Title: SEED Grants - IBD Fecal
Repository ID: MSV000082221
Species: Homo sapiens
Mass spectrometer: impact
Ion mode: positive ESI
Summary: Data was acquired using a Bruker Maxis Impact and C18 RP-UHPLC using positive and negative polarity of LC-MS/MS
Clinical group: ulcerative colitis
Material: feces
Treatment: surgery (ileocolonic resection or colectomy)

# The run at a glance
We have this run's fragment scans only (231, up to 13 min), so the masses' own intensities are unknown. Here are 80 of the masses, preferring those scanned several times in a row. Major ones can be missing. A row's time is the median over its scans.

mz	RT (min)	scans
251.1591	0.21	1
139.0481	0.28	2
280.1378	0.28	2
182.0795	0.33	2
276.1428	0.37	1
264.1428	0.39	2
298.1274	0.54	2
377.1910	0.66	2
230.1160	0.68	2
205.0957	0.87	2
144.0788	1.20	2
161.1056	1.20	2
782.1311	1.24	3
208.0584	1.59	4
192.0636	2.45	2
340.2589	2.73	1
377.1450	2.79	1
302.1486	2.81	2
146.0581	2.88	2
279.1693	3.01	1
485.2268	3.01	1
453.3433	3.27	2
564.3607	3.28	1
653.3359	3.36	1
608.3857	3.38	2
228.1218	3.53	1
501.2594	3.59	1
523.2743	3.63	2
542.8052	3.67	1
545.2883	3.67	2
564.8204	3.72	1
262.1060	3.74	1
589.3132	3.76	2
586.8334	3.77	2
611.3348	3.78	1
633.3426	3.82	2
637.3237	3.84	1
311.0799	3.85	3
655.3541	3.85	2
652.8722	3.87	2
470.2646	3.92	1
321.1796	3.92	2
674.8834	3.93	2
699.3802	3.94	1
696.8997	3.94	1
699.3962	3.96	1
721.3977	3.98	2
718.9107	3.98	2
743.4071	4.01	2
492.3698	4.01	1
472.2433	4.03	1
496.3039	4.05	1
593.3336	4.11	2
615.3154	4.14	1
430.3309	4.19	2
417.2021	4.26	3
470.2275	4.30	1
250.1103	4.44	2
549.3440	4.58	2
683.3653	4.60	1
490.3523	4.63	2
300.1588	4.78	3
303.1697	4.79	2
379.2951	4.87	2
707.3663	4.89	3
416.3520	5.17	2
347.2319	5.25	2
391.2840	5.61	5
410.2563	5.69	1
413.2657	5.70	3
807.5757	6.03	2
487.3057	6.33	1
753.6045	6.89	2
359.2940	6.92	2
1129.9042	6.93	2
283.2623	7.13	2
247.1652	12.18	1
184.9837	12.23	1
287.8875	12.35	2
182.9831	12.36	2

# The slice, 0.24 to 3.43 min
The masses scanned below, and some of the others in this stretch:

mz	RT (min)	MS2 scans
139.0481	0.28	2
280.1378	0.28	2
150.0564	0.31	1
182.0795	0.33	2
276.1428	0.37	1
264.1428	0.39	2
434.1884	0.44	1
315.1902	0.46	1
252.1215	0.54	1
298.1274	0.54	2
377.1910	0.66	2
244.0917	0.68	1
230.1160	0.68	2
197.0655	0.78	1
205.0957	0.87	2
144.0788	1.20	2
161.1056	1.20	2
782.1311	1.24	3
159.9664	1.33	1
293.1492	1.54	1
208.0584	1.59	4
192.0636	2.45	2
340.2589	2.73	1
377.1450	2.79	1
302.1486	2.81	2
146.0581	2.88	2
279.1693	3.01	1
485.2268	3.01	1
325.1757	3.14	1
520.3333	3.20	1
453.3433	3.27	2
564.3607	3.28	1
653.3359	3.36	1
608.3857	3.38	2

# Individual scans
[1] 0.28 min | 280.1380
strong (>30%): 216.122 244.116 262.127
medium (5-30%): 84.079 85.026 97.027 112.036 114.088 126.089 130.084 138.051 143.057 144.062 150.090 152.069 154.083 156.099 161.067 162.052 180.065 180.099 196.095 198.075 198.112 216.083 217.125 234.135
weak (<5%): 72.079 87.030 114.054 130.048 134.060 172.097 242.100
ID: Likely formula C11H21NO7 ([M+H]+, ion C11H22NO7+). Likely class: Carboxylic acids and derivatives.
Structure candidates for C11H21NO7 [M+H]+, most likely first:
  22% CC(C)C(NCC(=O)C(O)C(O)C(O)CO)C(=O)O
  20% N-(1-Deoxy-1-fructosyl)valine, CC(C)C(NCC1(O)OC(CO)C(O)C1O)C(=O)O
  19% N-(1-deoxy-fructopyranos-1-yl)-valine betaine, CC(C)C(NCC1(O)OCC(O)C(O)C1O)C(=O)O
  8% CC(C)C(NC(C=O)C(O)C(O)C(O)CO)C(=O)O
  31% not listed
Annotated peaks:
  72.079 = C4H10N+
  84.079 = C5H10N+
  85.026 = C4H5O2+
  97.027 = C5H5O2+
  114.054 = C5H8NO2+
  130.048 = C5H8NO3+
  130.084 = C6H12NO2+
  134.060 = C8H8NO+
  150.090 = C9H12NO+
  152.069 = C8H10NO2+
  154.083 = C8H12NO2+
  162.052 = C9H8NO2+
  180.065 = C9H10NO3+
  180.099 = C10H14NO2+
  196.095 = C10H14NO3+
  198.075 = C9H12NO4+
  198.112 = C10H16NO3+
  216.083 = C9H14NO5+
  216.122 = C10H18NO4+
  244.116 = C11H18NO5+
  262.127 = C11H20NO6+

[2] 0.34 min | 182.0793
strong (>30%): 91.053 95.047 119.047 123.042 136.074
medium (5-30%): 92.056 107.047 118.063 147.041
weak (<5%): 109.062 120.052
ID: Putatively Tyrosine (C9H11NO3, [M+H]+): c1cc(CC(N)C(=O)O)ccc1O Stereochemistry is not determined. (Organic acids and derivatives / Carboxylic acids and derivatives).
Annotated peaks:
  91.053 = C7H7+ benzyl/tropylium
  95.047 = C6H7O+
  107.047 = C7H7O+ hydroxybenzyl
  118.063 = C8H8N+
  119.047 = C8H7O+
  123.042 = C7H7O2+
  136.074 = C8H10NO+ tyrosine immonium
  147.041 = C9H7O2+

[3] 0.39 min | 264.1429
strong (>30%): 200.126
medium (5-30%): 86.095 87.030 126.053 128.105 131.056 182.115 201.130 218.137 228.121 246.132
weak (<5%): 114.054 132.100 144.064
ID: Likely formula C11H21NO6 ([M+H]+, ion C11H22NO6+). Likely class: Carboxylic acids and derivatives.
Structure candidates for C11H21NO6 [M+H]+, most likely first:
  19% CC(C)CC(NCC(=O)C(O)C(O)CO)C(=O)O
  16% CC(C)CC(NCC1(O)OCC(O)C1O)C(=O)O (in silico)
  65% not listed
Annotated peaks:
  86.095 = C5H12N+
  114.054 = C5H8NO2+
  126.053 = C6H8NO2+
  128.105 = C7H14NO+
  132.100 = C6H14NO2+
  144.064 = C6H10NO3+
  182.115 = C10H16NO2+
  200.126 = C10H18NO3+
  218.137 = C10H20NO4+
  228.121 = C11H18NO4+
  246.132 = C11H20NO5+

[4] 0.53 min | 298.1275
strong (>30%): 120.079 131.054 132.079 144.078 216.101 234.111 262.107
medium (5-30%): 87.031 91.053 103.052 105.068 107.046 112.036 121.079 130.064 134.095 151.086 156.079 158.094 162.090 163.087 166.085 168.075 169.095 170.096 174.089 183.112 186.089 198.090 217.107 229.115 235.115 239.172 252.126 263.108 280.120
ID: Likely formula C14H19NO6 ([M+H]+, ion C14H20NO6+). Likely class: Carboxylic acids and derivatives.
Structure candidates for C14H19NO6 [M+H]+, most likely first:
  28% O=C(O)C(Cc1ccccc1)NCC1(O)OCC(O)C1O
  5% O=CC(NC(Cc1ccccc1)C(=O)O)C(O)C(O)CO (in silico)
  3% O=C(O)C(Cc1ccccc1)N=CC(O)C(O)C(O)CO (in silico)
  64% not listed
Annotated peaks:
  91.053 = C7H7+
  103.052 = C8H7+
  105.068 = C8H9+
  120.079 = C8H10N+
  130.064 = C9H8N+
  132.079 = C9H10N+
  134.095 = C9H12N+
  144.078 = C10H10N+
  156.079 = C11H10N+
  158.094 = C11H12N+
  162.090 = C10H12NO+
  166.085 = C9H12NO2+
  174.089 = C11H12NO+
  186.089 = C12H12NO+
  198.090 = C13H12NO+
  216.101 = C13H14NO2+
  234.111 = C13H16NO3+
  262.107 = C14H16NO4+

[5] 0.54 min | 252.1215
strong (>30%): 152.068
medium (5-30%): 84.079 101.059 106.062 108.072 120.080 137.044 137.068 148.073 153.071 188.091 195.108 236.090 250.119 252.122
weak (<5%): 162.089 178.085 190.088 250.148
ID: Best ion formula, uncertain: C13H18NO4+. This spectrum alone may not be enough to confirm it.
Annotated peaks:
  84.079 = C5H10N+
  101.059 = C5H9O2+
  120.080 = C8H10N+
  148.073 = C9H10NO+
  152.068 = C8H10NO2+
  162.089 = C10H12NO+
  178.085 = C10H12NO2+
  188.091 = C8H14NO4+
  236.090 = C12H14NO4+

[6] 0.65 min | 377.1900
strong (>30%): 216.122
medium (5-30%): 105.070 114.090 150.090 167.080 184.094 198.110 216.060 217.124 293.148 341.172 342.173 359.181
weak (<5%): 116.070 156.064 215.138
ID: Likely formula C16H28N2O8 ([M+H]+, ion C16H29N2O8+). Likely class: Carboxylic acids and derivatives.
Structure candidates for C16H28N2O8 [M+H]+, most likely first:
  14% CC(C)C(NCC(=O)C(O)C(O)C(O)CO)C(=O)N1CCCC1C(=O)O (in silico)
  86% not listed
Annotated peaks:
  114.090 = C6H12NO+
  116.070 = C5H10NO2+
  150.090 = C9H12NO+
  156.064 = C7H10NO3+
  167.080 = C8H11N2O2+
  184.094 = C9H14NO3+
  198.110 = C10H16NO3+
  215.138 = C10H19N2O3+
  216.122 = C10H18NO4+
  293.148 = C15H21N2O4+
  359.181 = C16H27N2O7+

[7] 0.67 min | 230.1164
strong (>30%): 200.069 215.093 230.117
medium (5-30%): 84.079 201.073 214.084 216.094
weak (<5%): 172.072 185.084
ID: Likely formula C14H15NO2 ([M+H]+, ion C14H16NO2+).
Annotated peaks:
  84.079 = C5H10N+
  200.069 = C12H10NO2+
  214.084 = C13H12NO2+
  230.117 = C14H16NO2+ (precursor)

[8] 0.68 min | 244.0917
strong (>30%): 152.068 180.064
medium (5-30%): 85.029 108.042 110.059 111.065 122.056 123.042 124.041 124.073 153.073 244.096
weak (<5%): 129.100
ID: Tentative formulas, best first: C9H14N3O5+, score 0.52. If right, neutral C9H13N3O5, [M+H]+. If C9H14N3O5+: fragments: 152.068 C8H10NO2+, 129.100 C6H13N2O+, 124.073 C7H10NO+, 123.042 C7H7O2+, 110.059 C6H8NO+, 108.042 C6H6NO+.

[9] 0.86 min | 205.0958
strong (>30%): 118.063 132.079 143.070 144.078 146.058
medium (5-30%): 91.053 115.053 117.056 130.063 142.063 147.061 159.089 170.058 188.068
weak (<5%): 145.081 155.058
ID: [M+H]+, C11H12N2O2, OC(=O)C(N)Cc1c[nH]c2ccccc12, Tryptophan [level 2] Stereochemistry is not determined. (Organoheterocyclic compounds > Indoles and derivatives).
Annotated peaks:
  91.053 = C7H7+
  115.053 = C9H7+
  118.063 = C8H8N+
  130.063 = C9H8N+ indolylmethyl (quinolinium)
  132.079 = C9H10N+
  142.063 = C10H8N+
  144.078 = C10H10N+
  146.058 = C9H8NO+
  159.089 = C10H11N2+ tryptophan immonium
  170.058 = C11H8NO+
  188.068 = C11H10NO2+

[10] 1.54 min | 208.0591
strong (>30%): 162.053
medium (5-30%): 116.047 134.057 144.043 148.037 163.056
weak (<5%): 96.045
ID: Likely formula C10H9NO4 ([M+H]+, ion C10H10NO4+). Likely class: Indoles and derivatives.
Structure candidates for C10H9NO4 [M+H]+, most likely first:
  14% 2-(7-hydroxy-2-oxo-1,3-dihydroindol-3-yl)acetic acid, O=C(O)CC1C(=O)Nc2c(O)cccc21
  5% 2-(6-hydroxy-2-oxo-1,3-dihydroindol-3-yl)acetic acid, O=C(O)CC1C(=O)Nc2cc(O)ccc21
  3% 2-(5-hydroxy-2-oxo-1,3-dihydroindol-3-yl)acetic acid, O=C(O)CC1C(=O)Nc2ccc(O)cc21 (in silico)
  78% not listed
Annotated peaks:
  96.045 = C5H6NO+
  116.047 = C8H6N+
  144.043 = C9H6NO+
  148.037 = C8H6NO2+
  162.053 = C9H8NO2+

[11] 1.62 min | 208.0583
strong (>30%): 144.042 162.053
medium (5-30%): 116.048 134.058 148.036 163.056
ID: Level 3: related to the [M+H]+ ion of 2-oxo-1,2,3,4-tetrahydroquinoline-4-carboxylic acid, O=C1CC(C(=O)O)c2ccccc2N1, with +O (+15.9949 Da). 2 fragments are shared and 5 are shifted. Likely C10H9NO4, observed as [M+H]+. Likely change: an extra oxygen (hydroxylated or oxidized form). The formula is firmer than the structure.
Annotated peaks:
  134.058 = C8H8NO+
  144.042 = C9H6NO+
  162.053 = C9H8NO2+

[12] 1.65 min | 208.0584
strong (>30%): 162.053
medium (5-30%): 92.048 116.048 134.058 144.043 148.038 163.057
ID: Likely formula C10H9NO4 ([M+H]+, ion C10H10NO4+). Likely class: Indoles and derivatives.
Structure candidates for C10H9NO4 [M+H]+, most likely first:
  14% 2-(7-hydroxy-2-oxo-1,3-dihydroindol-3-yl)acetic acid, O=C(O)CC1C(=O)Nc2c(O)cccc21
  5% 2-(6-hydroxy-2-oxo-1,3-dihydroindol-3-yl)acetic acid, O=C(O)CC1C(=O)Nc2cc(O)ccc21
  3% 2-(5-hydroxy-2-oxo-1,3-dihydroindol-3-yl)acetic acid, O=C(O)CC1C(=O)Nc2ccc(O)cc21 (in silico)
  78% not listed
Annotated peaks:
  92.048 = C6H6N+
  116.048 = C8H6N+
  134.058 = C8H8NO+
  144.043 = C9H6NO+
  148.038 = C8H6NO2+
  162.053 = C9H8NO2+

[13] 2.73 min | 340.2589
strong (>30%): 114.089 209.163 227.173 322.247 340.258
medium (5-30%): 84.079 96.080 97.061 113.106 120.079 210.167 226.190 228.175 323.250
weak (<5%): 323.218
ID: Likely O=C1CCCCCNC(=O)CCCCCNC(=O)CCCCCN1 (C18H33N3O3, [M+H]+). Likely class: Lactams.
Structure candidates for C18H33N3O3 [M+H]+, most likely first:
  74% O=C1CCCCCNC(=O)CCCCCNC(=O)CCCCCN1
  26% not listed
Annotated peaks:
  84.079 = C5H10N+
  96.080 = C6H10N+
  113.106 = C6H13N2+
  114.089 = C6H12NO+
  120.079 = C8H10N+
  209.163 = C12H21N2O+
  226.190 = C12H24N3O+
  227.173 = C12H23N2O2+
  322.247 = C18H32N3O2+
  340.258 = C18H34N3O3+ (precursor)

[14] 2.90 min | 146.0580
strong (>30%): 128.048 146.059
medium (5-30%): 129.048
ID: Composition C9H8NO+; not identified further.
Annotated peaks:
  128.048 = C9H6N+
  146.059 = C9H8NO+ (precursor)

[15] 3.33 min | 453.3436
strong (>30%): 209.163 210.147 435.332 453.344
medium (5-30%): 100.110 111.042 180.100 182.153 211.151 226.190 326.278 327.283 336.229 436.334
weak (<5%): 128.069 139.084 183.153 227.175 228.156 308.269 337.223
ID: Tentative formulas, best first: C24H45N4O4+, score 0.54. If right, neutral C24H44N4O4, [M+H]+. If C24H45N4O4+: assigned ions: 435.332 C24H43N4O3+, 337.223 C17H29N4O3+, 326.278 C18H36N3O2+, 308.269 C18H34N3O+, 228.156 C12H22NO3+, 227.175 C12H23N2O2+, 226.190 C12H24N3O+, 210.147 C12H20NO2+, 209.163 C12H21N2O+, 182.153 C11H20NO+, 180.100 C10H14NO2+, 139.084 C7H11N2O+, 128.069 C6H10NO2+, 111.042 C6H7O2+, 100.110 C6H14N+.

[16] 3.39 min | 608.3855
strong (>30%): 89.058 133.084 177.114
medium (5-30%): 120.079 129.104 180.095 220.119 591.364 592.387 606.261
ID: Composition C26H58NO14+; not identified further. Likely class: Organooxygen compounds.
Annotated peaks:
  89.058 = C4H9O2+
  133.084 = C6H13O3+

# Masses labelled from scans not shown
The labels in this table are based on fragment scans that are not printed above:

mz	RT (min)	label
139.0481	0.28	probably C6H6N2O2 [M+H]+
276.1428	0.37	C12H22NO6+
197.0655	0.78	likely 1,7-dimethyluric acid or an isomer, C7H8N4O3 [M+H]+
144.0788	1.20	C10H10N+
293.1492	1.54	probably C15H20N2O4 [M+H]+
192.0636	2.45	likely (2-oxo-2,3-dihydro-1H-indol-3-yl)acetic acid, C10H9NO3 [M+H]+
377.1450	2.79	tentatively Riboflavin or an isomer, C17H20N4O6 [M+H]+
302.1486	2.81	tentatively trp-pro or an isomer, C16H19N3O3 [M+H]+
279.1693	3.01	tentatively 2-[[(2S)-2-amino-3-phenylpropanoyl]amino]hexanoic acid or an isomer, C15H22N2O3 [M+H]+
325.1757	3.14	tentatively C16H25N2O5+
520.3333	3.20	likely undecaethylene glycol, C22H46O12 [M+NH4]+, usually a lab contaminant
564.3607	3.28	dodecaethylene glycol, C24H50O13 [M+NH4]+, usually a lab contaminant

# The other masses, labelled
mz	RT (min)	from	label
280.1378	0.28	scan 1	probably C11H21NO7 [M+H]+
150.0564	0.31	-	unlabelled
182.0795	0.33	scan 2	putatively Tyrosine, C9H11NO3 [M+H]+
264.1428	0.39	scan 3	probably C11H21NO6 [M+H]+
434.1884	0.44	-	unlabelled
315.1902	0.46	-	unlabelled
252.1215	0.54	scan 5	tentatively C13H18NO4+
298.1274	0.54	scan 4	probably C14H19NO6 [M+H]+
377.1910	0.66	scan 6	probably C16H28N2O8 [M+H]+
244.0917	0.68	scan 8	unlabelled
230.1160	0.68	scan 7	probably C14H15NO2 [M+H]+
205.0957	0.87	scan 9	putatively Tryptophan, C11H12N2O2 [M+H]+
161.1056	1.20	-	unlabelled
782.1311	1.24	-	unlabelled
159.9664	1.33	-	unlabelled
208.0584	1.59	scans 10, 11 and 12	probably C10H9NO4 [M+H]+
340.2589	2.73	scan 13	likely O=C1CCCCCNC(=O)CCCCCNC(=O)CCCCCN1, C18H33N3O3 [M+H]+, usually a lab contaminant
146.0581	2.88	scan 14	C9H8NO+
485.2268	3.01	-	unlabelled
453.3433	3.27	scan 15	unlabelled
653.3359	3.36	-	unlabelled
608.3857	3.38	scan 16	C26H58NO14+